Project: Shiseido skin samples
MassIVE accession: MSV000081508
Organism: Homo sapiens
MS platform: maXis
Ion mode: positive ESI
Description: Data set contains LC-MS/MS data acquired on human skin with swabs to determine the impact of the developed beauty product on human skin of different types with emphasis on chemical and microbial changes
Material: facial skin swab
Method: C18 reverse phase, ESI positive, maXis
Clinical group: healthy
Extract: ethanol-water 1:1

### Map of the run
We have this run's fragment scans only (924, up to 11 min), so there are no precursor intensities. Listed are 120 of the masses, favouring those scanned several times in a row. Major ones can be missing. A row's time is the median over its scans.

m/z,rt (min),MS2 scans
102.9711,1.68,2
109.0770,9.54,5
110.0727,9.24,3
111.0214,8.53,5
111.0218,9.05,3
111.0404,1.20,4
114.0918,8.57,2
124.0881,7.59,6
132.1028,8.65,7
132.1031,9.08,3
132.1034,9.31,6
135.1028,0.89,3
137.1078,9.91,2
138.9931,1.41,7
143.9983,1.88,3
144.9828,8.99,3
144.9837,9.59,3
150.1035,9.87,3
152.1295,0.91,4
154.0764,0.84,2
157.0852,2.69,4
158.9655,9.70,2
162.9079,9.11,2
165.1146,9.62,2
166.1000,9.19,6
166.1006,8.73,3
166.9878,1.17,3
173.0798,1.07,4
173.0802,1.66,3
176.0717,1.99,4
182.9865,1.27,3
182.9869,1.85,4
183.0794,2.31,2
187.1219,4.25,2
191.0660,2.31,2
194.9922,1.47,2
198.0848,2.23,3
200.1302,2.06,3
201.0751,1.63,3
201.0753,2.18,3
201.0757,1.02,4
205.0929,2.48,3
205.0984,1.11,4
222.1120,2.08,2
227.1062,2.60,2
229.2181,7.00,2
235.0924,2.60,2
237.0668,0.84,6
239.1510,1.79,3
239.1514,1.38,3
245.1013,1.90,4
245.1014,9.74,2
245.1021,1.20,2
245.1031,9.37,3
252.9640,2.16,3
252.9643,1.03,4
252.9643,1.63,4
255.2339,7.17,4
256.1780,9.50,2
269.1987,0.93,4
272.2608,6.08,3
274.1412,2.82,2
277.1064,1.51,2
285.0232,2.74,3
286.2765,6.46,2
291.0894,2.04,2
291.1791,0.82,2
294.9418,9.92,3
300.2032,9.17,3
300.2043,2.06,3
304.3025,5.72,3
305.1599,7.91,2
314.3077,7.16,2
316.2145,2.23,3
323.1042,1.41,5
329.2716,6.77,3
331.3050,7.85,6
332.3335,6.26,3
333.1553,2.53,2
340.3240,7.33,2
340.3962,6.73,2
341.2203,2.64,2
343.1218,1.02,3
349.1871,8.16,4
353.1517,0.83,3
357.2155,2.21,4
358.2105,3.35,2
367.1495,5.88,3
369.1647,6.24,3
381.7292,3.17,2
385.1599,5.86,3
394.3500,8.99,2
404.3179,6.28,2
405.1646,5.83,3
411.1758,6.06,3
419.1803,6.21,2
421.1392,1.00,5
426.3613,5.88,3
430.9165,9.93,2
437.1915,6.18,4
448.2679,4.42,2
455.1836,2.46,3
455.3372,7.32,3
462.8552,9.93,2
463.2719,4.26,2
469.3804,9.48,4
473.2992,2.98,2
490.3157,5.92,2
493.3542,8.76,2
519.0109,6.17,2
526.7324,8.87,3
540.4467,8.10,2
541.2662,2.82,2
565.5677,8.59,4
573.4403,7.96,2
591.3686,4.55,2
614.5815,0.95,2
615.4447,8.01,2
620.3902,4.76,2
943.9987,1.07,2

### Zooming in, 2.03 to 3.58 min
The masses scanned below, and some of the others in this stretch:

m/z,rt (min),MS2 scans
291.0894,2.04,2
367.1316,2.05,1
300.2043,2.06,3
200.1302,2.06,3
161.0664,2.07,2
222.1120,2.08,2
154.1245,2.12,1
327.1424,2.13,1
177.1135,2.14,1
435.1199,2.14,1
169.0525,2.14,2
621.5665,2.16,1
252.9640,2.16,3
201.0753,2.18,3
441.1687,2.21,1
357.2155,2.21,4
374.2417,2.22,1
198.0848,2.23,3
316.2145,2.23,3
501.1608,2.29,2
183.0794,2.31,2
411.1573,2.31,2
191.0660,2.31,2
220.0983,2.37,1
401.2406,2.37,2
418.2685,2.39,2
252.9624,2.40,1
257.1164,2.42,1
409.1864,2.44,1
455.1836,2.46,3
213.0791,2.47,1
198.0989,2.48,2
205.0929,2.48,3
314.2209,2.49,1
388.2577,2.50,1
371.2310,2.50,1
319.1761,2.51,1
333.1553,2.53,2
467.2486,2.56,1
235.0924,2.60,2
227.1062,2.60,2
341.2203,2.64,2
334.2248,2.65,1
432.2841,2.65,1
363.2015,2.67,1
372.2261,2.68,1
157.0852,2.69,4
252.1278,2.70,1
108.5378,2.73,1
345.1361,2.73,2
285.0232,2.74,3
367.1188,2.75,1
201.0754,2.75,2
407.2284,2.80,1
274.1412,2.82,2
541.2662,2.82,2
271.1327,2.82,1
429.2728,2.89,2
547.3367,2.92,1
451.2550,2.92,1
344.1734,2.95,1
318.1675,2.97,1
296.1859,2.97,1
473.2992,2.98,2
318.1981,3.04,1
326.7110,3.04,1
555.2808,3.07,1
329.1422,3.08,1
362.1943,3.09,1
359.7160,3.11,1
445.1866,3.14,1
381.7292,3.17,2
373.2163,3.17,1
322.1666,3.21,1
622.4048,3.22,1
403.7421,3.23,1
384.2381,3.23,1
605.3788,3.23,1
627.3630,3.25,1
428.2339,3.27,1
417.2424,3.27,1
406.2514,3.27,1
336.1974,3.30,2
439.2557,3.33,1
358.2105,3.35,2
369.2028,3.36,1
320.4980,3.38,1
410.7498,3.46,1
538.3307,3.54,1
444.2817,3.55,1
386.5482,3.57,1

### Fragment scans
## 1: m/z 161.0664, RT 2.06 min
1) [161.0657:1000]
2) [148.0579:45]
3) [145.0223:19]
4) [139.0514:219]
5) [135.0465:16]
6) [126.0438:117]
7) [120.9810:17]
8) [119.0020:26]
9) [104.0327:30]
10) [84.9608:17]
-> Small ions: 104.0327 C3H6NO3+.

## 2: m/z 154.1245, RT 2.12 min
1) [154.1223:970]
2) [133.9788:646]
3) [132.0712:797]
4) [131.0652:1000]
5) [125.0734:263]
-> Best ion formula, uncertain: C9H16NO+. Possibly formed in the source.

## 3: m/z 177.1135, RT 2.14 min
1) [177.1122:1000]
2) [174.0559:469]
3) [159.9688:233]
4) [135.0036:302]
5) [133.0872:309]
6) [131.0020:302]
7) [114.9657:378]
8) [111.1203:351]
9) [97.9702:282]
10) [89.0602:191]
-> Best ion formula, uncertain: C8H17O4+. Possibly formed in the source.

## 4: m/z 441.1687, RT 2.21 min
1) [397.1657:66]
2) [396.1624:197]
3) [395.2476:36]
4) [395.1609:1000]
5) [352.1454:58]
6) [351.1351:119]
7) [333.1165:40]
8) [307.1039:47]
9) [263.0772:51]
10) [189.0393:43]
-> Tentative formulas, best first: C20H29N2O7S+, score 0.21. Mass differences fit CH2O2 to 395.1609.

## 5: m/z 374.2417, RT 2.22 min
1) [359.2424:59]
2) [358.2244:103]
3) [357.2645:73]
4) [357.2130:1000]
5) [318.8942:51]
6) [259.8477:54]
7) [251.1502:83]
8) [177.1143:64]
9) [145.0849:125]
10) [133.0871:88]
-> Likely formula C15H32O9 ([M+NH4]+, ion C15H36NO9+). (p = 0.91). Class: Glycerolipids. A better scan would help confirm this.
Assigned peaks: 357.2130 C15H33O9+ (NH3 lost); 145.0849 C7H13O3+; 133.0871 C6H13O3+
Structure candidates for C15H32O9 [M+NH4]+, most likely first: OCCOCCOCCOCCOCC(O)COCCOCCO (in silico): 5%; 1,3-bis[2-[2-(2-hydroxyethoxy)ethoxy]ethoxy]propan-2-ol, OCCOCCOCCOCC(O)COCCOCCOCCO: 5%; OCCOCCOCCOCCOCCOCC(O)COCCO (in silico): 3%; not listed: 87%

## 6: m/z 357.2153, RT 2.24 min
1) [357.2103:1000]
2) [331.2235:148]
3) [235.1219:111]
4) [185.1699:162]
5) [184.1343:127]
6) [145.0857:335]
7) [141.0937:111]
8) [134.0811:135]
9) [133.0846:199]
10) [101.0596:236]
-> Appears at about the same time as scan 5, and together they fit one molecule, C15H32O9, as [M+NH4]+ there and [M+H]+ here. So this ion is probably C15H33O9+.

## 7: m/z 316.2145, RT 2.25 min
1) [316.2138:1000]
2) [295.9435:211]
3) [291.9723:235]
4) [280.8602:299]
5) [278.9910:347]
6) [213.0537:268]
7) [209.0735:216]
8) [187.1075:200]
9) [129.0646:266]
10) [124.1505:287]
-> Best ion formula, uncertain: C16H30NO5+. A better scan would help confirm this. Much of the strong signal is not assigned to this ion.

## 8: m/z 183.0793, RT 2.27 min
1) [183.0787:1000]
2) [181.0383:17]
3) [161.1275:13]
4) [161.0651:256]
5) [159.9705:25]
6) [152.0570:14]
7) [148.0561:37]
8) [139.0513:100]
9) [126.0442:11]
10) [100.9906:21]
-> Reads as inorganic or metal-containing ion. A better scan would help confirm this. (p = 0.71)

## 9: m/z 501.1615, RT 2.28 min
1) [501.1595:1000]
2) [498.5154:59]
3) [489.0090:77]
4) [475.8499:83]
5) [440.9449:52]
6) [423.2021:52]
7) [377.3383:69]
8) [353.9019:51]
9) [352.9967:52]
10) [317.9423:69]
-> Best ion formula, uncertain: C20H30NaO13+. Another ion of the same compound would help confirm this.

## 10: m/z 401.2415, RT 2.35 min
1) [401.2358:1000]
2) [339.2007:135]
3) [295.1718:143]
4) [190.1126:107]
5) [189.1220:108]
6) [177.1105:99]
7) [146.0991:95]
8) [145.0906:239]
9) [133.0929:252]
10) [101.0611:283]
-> Best ion formula, uncertain: C17H37O10+. A better scan would help confirm this.

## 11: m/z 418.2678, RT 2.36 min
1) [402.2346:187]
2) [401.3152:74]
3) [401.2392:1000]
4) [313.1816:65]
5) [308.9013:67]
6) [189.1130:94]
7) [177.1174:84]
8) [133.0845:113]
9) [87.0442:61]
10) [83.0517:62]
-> Likely formula C17H36O10 ([M+NH4]+, ion C17H40NO10+). (p = 0.78). Class: Glycerolipids. A better scan would help confirm this.
Assigned peaks: 402.2346 C16H36NO10+ (CH4 lost); 401.2392 C17H37O10+ (NH3 lost); 189.1130 C9H17O4+; 133.0845 C6H13O3+; 87.0442 C4H7O2+

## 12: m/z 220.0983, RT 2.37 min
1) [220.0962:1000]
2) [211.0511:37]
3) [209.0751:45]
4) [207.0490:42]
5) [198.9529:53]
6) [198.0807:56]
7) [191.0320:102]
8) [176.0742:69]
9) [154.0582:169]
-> Best ion formula, uncertain: C12H14NO3+. A better scan would help confirm this.

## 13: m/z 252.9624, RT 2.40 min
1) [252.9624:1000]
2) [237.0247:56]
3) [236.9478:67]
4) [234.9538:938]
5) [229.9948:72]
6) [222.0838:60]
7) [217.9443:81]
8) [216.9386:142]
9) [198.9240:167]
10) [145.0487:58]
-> Reads as inorganic or metal-containing ion. (p = 0.80)

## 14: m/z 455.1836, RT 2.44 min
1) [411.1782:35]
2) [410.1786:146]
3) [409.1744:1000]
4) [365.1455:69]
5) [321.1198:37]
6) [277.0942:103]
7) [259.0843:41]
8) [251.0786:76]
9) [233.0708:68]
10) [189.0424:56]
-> Reads as metal adduct ion. (p = 0.50)

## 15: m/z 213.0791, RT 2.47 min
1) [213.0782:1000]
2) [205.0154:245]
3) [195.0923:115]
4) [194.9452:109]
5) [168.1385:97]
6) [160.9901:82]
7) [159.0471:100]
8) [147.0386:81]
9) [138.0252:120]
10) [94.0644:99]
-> Mass differences fit 3 H2O to 159.0471.

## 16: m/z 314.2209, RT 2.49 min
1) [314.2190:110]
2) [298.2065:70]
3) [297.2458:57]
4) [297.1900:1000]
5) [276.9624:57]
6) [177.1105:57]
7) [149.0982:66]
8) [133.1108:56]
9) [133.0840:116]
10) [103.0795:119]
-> Likely formula C13H28O7 ([M+NH4]+, ion C13H32NO7+). A better scan would help confirm this. (p = 0.81).
Assigned peaks: 314.2190 precursor; 297.1900 C13H29O7+ (NH3 lost)
Structure candidates for C13H28O7 [M+NH4]+, most likely first: hexaethylene glycol monomethyl ether, COCCOCCOCCOCCOCCOCCO: 37%; not listed: 63%

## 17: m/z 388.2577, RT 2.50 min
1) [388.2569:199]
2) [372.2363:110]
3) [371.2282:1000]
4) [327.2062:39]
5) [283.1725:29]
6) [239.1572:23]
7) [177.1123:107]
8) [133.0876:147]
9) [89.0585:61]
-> Likely Octaethylene glycol, OCCOCCOCCOCCOCCOCCOCCOCCO (C16H34O9, [M+NH4]+). (p = 0.88). Class: Organooxygen compounds.
Assigned peaks: 388.2569 precursor; 371.2282 C16H35O9+ (NH3 lost); 177.1123 C8H17O4+ (piece *CCOCCOCCOCCO); 133.0876 C6H13O3+ (piece *CCOCCOCCO); 89.0585 C4H9O2+ (piece *CCOCCO)
Structure candidates for C16H34O9 [M+NH4]+, most likely first: Octaethylene glycol, OCCOCCOCCOCCOCCOCCOCCOCCO: 88%; not listed: 12%

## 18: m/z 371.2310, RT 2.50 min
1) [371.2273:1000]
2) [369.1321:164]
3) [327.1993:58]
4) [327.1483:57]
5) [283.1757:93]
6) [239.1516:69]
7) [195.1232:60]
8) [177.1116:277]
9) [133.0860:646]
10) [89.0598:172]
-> Appears at about the same time as scan 17, and together they fit one molecule, C16H34O9, as [M+NH4]+ there and [M+H]+ here. So this ion is probably C16H35O9+.
Assigned peaks: 371.2273 precursor; 327.1993 C14H31O8+ (C2H4O lost); 283.1757 C12H27O7+ (C4H8O2 lost); 239.1516 C10H23O6+ (C6H12O3 lost); 195.1232 C8H19O5+ (C8H16O4 lost); 177.1116 C8H17O4+ (C8H18O5 lost); 133.0860 C6H13O3+; 89.0598 C4H9O2+

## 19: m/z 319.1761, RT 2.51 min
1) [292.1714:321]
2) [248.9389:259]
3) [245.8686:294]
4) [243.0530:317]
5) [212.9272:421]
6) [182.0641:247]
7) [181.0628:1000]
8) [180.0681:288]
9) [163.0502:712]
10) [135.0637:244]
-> Appears at about the same time as scan 16, and the two masses fit one molecule, C13H28O7, as [M+NH4]+ there and [M+Na]+ here. The ion is then C13H28NaO7+.

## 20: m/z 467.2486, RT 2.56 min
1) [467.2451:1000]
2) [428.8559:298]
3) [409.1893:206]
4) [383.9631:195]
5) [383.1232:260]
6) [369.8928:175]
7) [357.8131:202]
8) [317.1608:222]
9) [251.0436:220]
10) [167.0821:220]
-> Best ion formula, uncertain: C19H40NaO11+. Another ion of the same compound would help confirm this. Much of the strong signal is not assigned to this ion.

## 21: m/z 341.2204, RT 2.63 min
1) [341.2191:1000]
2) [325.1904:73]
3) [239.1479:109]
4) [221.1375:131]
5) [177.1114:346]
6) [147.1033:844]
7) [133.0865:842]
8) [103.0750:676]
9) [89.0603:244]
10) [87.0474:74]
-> Best ion formula, uncertain: C15H33O8+. (p = 0.58). Class: Organooxygen compounds.
Assigned peaks: 341.2191 precursor; 239.1479 C10H23O6+ (C5H10O2 lost); 221.1375 C10H21O5+ (C5H12O3 lost); 177.1114 C8H17O4+ (C7H16O4 lost); 147.1033 C7H15O3+ (C8H18O5 lost); 133.0865 C6H13O3+; 103.0750 C5H11O2+; 89.0603 C4H9O2+
Structure candidates for C15H32O8 [M+H]+, most likely first: COCCOCCOCCOCCOCCOCCOCCO: 43%; not listed: 57%

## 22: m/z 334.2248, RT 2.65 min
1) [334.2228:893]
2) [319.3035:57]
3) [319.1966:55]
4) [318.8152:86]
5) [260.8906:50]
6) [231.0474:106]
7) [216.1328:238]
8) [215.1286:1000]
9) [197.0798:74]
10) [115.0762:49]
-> Tentative formulas, best first: C16H32NO6+, score 0.08.

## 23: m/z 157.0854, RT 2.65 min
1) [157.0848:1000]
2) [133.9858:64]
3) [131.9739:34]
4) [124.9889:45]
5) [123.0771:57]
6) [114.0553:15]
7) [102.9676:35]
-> Best ion formula, uncertain: C8H13O3+. A better scan would help confirm this.

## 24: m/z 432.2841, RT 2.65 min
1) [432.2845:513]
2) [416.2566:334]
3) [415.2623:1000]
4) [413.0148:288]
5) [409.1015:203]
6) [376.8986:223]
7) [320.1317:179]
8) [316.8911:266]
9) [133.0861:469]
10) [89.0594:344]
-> Best ion formula, uncertain: C18H42NO10+. A better scan would help confirm this.

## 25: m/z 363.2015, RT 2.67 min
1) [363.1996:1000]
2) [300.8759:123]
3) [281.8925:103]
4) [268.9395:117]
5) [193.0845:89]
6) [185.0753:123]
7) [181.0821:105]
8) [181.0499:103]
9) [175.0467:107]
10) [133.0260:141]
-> Best ion formula, uncertain: C15H32NaO8+. Another ion of the same compound would help confirm this.

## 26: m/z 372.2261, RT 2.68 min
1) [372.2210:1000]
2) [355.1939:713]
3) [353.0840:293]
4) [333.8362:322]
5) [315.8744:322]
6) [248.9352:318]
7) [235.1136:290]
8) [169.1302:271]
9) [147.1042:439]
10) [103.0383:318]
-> Small ions: 103.0383 C4H7O3+.

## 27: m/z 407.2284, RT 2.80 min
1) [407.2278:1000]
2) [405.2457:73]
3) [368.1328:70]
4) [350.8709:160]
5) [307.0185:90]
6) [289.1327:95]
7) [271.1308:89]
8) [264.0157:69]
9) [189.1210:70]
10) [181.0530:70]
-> Best ion formula, uncertain: C17H36NaO9+. Another ion of the same compound would help confirm this.

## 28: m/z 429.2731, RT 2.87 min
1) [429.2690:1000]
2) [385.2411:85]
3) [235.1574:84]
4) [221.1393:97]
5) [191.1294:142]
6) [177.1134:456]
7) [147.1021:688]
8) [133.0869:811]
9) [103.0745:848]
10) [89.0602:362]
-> Likely nonaethylene glycol monomethyl ether, COCCOCCOCCOCCOCCOCCOCCOCCOCCO (C19H40O10, [M+H]+). (p = 0.73). Class: Organooxygen compounds.
Assigned peaks: 429.2690 precursor; 385.2411 C17H37O9+ (C2H4O lost); 221.1393 C10H21O5+; 191.1294 C9H19O4+ (piece *CCOCCOCCOCCOC); 177.1134 C8H17O4+; 147.1021 C7H15O3+ (piece *CCOCCOCCOC); 133.0869 C6H13O3+; 103.0745 C5H11O2+ (piece *CCOCCOC); 89.0602 C4H9O2+
Structure candidates for C19H40O10 [M+H]+, most likely first: nonaethylene glycol monomethyl ether, COCCOCCOCCOCCOCCOCCOCCOCCOCCO: 73%; not listed: 27%

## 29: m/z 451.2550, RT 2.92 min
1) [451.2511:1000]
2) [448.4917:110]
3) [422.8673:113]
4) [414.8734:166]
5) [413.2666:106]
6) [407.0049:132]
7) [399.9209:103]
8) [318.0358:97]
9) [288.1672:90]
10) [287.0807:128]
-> Comes out with scan 28, and together they fit one molecule, C19H40O10, as [M+H]+ there and [M+Na]+ here. The ion is then C19H40NaO10+.

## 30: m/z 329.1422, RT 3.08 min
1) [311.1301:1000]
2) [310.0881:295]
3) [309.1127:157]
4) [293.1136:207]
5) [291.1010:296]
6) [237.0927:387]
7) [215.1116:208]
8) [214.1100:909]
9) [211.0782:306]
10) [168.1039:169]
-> Best ion formula, uncertain: C19H21O5+. A better scan would help confirm this.

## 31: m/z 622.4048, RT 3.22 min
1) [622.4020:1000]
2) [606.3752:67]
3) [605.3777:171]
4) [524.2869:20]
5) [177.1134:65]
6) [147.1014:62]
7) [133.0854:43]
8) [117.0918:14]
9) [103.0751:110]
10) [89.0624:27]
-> Best ion formula, uncertain: C27H60NO14+. (p = 0.75).
Assigned peaks: 622.4020 precursor; 606.3752 C26H56NO14+ (CH4 lost); 605.3777 C27H57O14+ (NH3 lost); 177.1134 C8H17O4+; 147.1014 C7H15O3+; 133.0854 C6H13O3+; 117.0918 C6H13O2+; 103.0751 C5H11O2+

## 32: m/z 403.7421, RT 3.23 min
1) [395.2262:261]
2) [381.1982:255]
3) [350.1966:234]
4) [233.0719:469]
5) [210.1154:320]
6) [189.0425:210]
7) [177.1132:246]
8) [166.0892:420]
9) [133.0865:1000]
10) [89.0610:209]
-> Small ions: 89.0610 C4H9O2+. Commonly read as 89.0610 (polyethylene glycol unit), though other structures fit.

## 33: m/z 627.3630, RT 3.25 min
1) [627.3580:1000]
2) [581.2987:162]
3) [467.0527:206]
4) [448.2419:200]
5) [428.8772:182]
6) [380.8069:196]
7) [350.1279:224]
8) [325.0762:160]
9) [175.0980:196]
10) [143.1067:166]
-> Best ion formula, uncertain: C27H56NaO14+. Another ion of the same compound would help confirm this. Much of the strong signal is not assigned to this ion.

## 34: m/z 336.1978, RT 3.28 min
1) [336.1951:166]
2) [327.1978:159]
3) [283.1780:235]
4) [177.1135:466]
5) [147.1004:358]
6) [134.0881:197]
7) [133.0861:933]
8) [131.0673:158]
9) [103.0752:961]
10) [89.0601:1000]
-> Small ions: 89.0601 C4H9O2+. Commonly read as 89.0601 (polyethylene glycol unit), though other structures fit.

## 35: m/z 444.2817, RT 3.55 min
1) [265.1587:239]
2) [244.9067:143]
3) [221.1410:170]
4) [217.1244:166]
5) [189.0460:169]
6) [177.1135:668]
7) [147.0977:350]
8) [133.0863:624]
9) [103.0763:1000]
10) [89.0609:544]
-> Small ions: 89.0609 C4H9O2+. Commonly read as 89.0609 (polyethylene glycol unit), though other structures fit.

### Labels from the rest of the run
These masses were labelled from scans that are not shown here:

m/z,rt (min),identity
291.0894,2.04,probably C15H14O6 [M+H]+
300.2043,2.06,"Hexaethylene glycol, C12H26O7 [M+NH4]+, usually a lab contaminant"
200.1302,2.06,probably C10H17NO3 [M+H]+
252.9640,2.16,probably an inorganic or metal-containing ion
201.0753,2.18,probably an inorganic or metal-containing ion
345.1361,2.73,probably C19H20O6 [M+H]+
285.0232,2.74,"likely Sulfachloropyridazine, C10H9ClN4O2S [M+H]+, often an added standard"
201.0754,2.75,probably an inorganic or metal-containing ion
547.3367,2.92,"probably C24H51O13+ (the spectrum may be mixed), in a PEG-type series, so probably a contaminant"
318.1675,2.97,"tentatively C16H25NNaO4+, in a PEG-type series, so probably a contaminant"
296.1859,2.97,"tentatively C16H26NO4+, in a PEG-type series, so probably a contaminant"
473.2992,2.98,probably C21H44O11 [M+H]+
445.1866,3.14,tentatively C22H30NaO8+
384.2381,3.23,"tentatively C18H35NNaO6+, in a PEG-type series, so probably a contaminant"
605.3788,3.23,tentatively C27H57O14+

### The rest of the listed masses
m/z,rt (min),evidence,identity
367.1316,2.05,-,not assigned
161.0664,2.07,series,"likely a PEG-type polymer or detergent, one of a series 44.026 Da apart in neutral mass"
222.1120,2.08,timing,probably [M+Na]+ of the molecule that gives 200.1302 (C10H17NO3)
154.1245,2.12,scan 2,tentatively C9H16NO+
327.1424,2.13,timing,"probably [M+2Na-H]+ of the molecule that gives 300.2043 (Hexaethylene glycol), usually a lab contaminant"
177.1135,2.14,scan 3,tentatively C8H17O4+
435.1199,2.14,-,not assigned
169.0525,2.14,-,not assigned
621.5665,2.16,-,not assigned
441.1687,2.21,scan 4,not assigned
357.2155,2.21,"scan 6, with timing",probably [M+H]+ of the molecule that gives 374.2417 (C15H32O9)
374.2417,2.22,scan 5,probably C15H32O9 [M+NH4]+
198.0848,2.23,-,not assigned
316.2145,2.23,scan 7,tentatively C16H30NO5+ (the spectrum may be mixed)
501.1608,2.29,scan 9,tentatively C20H30NaO13+
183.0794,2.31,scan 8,"probably an inorganic or metal-containing ion, in a PEG-type series, so probably a contaminant"
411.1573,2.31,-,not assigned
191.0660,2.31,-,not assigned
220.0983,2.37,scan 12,tentatively C12H14NO3+
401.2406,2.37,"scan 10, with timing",probably [M+H]+ of the molecule that gives 418.2685 (C17H36O10)
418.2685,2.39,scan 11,probably C17H36O10 [M+NH4]+
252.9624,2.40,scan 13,probably an inorganic or metal-containing ion
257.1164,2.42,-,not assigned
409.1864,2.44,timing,"probably [M+K]+ of the molecule that gives 388.2577 (likely Octaethylene glycol), usually a lab contaminant"
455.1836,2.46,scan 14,probably a metal adduct ion
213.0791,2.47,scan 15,not assigned
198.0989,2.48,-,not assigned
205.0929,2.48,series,"likely a PEG-type polymer or detergent, one of a series 44.026 Da apart in neutral mass"
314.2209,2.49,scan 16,probably C13H28O7 [M+NH4]+
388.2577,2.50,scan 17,"likely Octaethylene glycol, C16H34O9 [M+NH4]+, usually a lab contaminant"
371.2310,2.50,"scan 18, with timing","probably [M+H]+ of the molecule that gives 388.2577 (likely Octaethylene glycol), usually a lab contaminant"
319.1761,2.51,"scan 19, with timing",probably [M+Na]+ of the molecule that gives 314.2209 (C13H28O7)
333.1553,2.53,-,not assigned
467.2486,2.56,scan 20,tentatively C19H40NaO11+ (the spectrum may be mixed)
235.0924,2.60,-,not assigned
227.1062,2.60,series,"likely a PEG-type polymer or detergent, one of a series 44.026 Da apart in neutral mass"
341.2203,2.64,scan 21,tentatively C15H33O8+
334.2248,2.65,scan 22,not assigned
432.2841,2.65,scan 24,tentatively C18H42NO10+
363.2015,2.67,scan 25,"tentatively C15H32NaO8+, in a PEG-type series, so probably a contaminant"
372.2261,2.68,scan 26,not assigned
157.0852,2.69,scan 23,tentatively C8H13O3+
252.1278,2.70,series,"likely a PEG-type polymer or detergent, one of a series 44.026 Da apart in neutral mass"
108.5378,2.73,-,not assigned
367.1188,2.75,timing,probably [M+Na]+ of the molecule that gives 345.1361 (C19H20O6)
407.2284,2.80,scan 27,"tentatively C17H36NaO9+, in a PEG-type series, so probably a contaminant"
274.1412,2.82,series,"likely a PEG-type polymer or detergent, one of a series 44.026 Da apart in neutral mass"
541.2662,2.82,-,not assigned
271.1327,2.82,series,"likely a PEG-type polymer or detergent, one of a series 44.026 Da apart in neutral mass"
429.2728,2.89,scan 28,"likely nonaethylene glycol monomethyl ether, C19H40O10 [M+H]+, usually a lab contaminant"
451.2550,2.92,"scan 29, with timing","probably [M+Na]+ of the molecule that gives 429.2728 (likely nonaethylene glycol monomethyl ether), usually a lab contaminant"
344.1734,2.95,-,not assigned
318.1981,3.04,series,"likely a PEG-type polymer or detergent, one of a series 44.026 Da apart in neutral mass"
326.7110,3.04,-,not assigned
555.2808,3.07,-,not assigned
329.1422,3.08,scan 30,tentatively C19H21O5+
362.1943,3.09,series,"likely a PEG-type polymer or detergent, one of a series 44.026 Da apart in neutral mass"
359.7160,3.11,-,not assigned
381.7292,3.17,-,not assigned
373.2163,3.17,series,"likely a PEG-type polymer or detergent, one of a series 44.026 Da apart in neutral mass"
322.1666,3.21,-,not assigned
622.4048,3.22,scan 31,tentatively C27H60NO14+
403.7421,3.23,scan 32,not assigned
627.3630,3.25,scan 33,tentatively C27H56NaO14+ (the spectrum may be mixed)
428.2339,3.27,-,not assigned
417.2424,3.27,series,"likely a PEG-type polymer or detergent, one of a series 44.026 Da apart in neutral mass"
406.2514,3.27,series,"likely a PEG-type polymer or detergent, one of a series 44.026 Da apart in neutral mass"
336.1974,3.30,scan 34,not assigned
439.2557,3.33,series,"likely a PEG-type polymer or detergent, one of a series 44.026 Da apart in neutral mass"
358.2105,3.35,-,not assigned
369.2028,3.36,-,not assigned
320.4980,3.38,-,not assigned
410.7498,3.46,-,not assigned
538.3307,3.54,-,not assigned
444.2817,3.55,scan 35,not assigned
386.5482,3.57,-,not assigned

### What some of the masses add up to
- At 2.06 min, 2 masses probably come from one molecule, Hexaethylene glycol (C12H26O7), usually a lab contaminant: 300.2043 [M+NH4]+ and 327.1424 [M+2Na-H]+.
- At 2.06 min, 2 masses probably come from one molecule, C10H17NO3: 200.1302 [M+H]+ and 222.1120 [M+Na]+.
- At 2.22 min, 2 masses probably come from one molecule, C15H32O9: 374.2417 [M+NH4]+ and 357.2155 [M+H]+.
- At 2.39 min, 2 masses probably come from one molecule, C17H36O10: 418.2685 [M+NH4]+ and 401.2406 [M+H]+.
- At 2.49 min, 2 masses probably come from one molecule, C13H28O7: 314.2209 [M+NH4]+ and 319.1761 [M+Na]+.
- At 2.50 min, 3 masses probably come from one molecule, likely Octaethylene glycol (C16H34O9), usually a lab contaminant: 388.2577 [M+NH4]+, 371.2310 [M+H]+ and 409.1864 [M+K]+.
- At 2.73 min, 2 masses probably come from one molecule, C19H20O6: 345.1361 [M+H]+ and 367.1188 [M+Na]+.
- At 2.89 min, 2 masses probably come from one molecule, likely nonaethylene glycol monomethyl ether (C19H40O10), usually a lab contaminant: 429.2728 [M+H]+ and 451.2550 [M+Na]+.